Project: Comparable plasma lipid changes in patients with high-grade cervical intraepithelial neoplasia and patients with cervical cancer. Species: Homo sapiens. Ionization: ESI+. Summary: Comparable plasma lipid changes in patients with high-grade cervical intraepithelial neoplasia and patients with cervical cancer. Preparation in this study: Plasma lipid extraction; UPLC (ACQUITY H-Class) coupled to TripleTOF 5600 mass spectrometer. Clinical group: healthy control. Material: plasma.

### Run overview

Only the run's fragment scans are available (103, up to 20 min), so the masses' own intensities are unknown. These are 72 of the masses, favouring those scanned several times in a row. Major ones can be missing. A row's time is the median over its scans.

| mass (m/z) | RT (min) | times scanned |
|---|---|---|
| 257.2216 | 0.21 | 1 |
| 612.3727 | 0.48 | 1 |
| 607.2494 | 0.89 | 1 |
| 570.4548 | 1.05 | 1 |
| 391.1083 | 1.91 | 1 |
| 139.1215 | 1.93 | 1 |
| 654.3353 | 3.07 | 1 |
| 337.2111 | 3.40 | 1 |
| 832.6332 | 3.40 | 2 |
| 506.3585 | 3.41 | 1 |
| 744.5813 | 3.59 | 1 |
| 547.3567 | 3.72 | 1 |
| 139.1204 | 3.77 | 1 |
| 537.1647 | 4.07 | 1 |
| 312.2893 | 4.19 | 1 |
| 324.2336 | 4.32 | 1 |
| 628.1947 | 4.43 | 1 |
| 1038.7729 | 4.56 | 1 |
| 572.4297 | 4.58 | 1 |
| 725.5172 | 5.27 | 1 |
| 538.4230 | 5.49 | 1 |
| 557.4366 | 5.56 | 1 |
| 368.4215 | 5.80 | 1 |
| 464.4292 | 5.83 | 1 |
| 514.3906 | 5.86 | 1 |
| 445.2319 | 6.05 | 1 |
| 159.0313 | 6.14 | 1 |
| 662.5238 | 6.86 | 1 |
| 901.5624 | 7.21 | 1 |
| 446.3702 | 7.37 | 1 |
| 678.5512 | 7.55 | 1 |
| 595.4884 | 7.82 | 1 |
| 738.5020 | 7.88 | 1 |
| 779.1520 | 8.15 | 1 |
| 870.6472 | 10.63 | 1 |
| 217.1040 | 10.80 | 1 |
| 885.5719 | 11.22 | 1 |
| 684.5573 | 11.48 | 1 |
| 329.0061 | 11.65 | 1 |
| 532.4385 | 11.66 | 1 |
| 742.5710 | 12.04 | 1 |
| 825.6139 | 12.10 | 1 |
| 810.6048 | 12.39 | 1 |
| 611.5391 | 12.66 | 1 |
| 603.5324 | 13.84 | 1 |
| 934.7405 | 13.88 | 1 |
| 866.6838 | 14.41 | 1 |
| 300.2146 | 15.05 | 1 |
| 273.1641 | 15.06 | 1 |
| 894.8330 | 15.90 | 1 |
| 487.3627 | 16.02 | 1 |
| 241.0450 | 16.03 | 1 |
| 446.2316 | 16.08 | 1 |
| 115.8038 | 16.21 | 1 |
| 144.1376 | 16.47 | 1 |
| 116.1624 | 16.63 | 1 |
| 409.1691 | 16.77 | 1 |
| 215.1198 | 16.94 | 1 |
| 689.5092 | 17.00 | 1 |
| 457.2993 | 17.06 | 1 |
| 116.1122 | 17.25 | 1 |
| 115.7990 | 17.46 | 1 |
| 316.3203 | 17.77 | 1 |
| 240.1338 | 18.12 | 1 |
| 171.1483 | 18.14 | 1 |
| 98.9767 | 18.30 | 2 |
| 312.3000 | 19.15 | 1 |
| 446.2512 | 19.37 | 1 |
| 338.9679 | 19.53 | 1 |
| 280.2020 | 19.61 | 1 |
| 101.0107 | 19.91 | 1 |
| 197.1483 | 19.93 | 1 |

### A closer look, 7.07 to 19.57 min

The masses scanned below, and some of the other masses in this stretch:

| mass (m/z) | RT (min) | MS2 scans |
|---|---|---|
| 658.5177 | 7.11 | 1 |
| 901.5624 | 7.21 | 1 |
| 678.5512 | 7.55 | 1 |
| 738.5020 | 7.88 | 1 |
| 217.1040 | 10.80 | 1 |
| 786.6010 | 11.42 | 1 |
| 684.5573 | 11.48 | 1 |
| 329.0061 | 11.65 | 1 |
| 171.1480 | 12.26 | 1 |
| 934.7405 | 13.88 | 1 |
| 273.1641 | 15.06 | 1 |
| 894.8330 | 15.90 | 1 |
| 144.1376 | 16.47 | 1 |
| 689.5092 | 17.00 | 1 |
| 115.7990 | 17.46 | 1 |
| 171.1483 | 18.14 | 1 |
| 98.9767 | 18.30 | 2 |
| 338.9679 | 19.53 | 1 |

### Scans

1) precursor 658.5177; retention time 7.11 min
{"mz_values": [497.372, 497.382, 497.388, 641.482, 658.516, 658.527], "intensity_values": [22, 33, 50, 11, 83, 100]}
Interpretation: Ion formula probably C37H73NO6P+. This ion alone may not settle the call.

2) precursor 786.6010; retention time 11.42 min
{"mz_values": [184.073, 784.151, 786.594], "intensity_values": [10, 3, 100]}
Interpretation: Ion formula probably C44H85NO8P+.
Fragment ions:
- 786.594 = C44H85NO8P+ precursor
- 184.073 = C5H15NO4P+

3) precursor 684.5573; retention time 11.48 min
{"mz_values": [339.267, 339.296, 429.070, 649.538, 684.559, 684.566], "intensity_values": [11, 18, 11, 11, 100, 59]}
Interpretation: Ion formula probably C43H74NO5+.

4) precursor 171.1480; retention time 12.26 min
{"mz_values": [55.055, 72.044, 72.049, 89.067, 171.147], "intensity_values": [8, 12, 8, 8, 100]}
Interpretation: [M+H]+ of C9H18N2O; best candidate, uncertain: 3-Cyclohexyl-1,1-dimethylurea, CN(C)C(=O)NC1CCCCC1.
Fragment ions:
- 72.044 = C3H6NO+ loss of C6H13N
- 55.055 = C4H7+ loss of C5H12N2O
Possible structures for C9H18N2O [M+H]+ (probability):
- 3-Cyclohexyl-1,1-dimethylurea, CN(C)C(=O)NC1CCCCC1 (0.54)
- N,N,4,4,6-pentamethyl-5,6-dihydro-1,3-oxazin-2-amine, CC1CC(C)(C)N=C(N(C)C)O1 (0.04)
- other (0.42)

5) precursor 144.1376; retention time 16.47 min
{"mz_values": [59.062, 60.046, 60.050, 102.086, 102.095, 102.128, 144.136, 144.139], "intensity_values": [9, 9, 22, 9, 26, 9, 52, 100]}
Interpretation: C8H18NO+; most likely C8H17NO as [M+H]+. No structure assigned.

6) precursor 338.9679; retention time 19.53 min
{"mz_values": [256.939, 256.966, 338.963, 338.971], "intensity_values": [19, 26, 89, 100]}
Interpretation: Reads as inorganic or metal-containing ion.

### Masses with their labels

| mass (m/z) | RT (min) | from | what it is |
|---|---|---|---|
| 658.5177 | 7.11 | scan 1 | tentatively C37H73NO6P+ |
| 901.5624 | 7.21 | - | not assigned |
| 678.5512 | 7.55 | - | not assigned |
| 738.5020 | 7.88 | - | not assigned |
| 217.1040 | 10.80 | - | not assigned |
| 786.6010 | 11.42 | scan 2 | tentatively C44H85NO8P+ |
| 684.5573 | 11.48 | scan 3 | tentatively C43H74NO5+ |
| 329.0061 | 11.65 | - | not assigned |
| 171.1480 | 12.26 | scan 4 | tentatively 3-Cyclohexyl-1,1-dimethylurea, C9H18N2O [M+H]+ |
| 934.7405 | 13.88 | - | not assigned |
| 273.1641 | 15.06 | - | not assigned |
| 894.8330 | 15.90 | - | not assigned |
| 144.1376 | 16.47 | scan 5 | probably C8H17NO [M+H]+ |
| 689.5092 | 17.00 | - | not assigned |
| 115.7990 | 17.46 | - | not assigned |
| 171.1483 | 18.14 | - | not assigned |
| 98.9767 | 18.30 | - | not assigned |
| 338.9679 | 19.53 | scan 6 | probably an inorganic or metal-containing ion |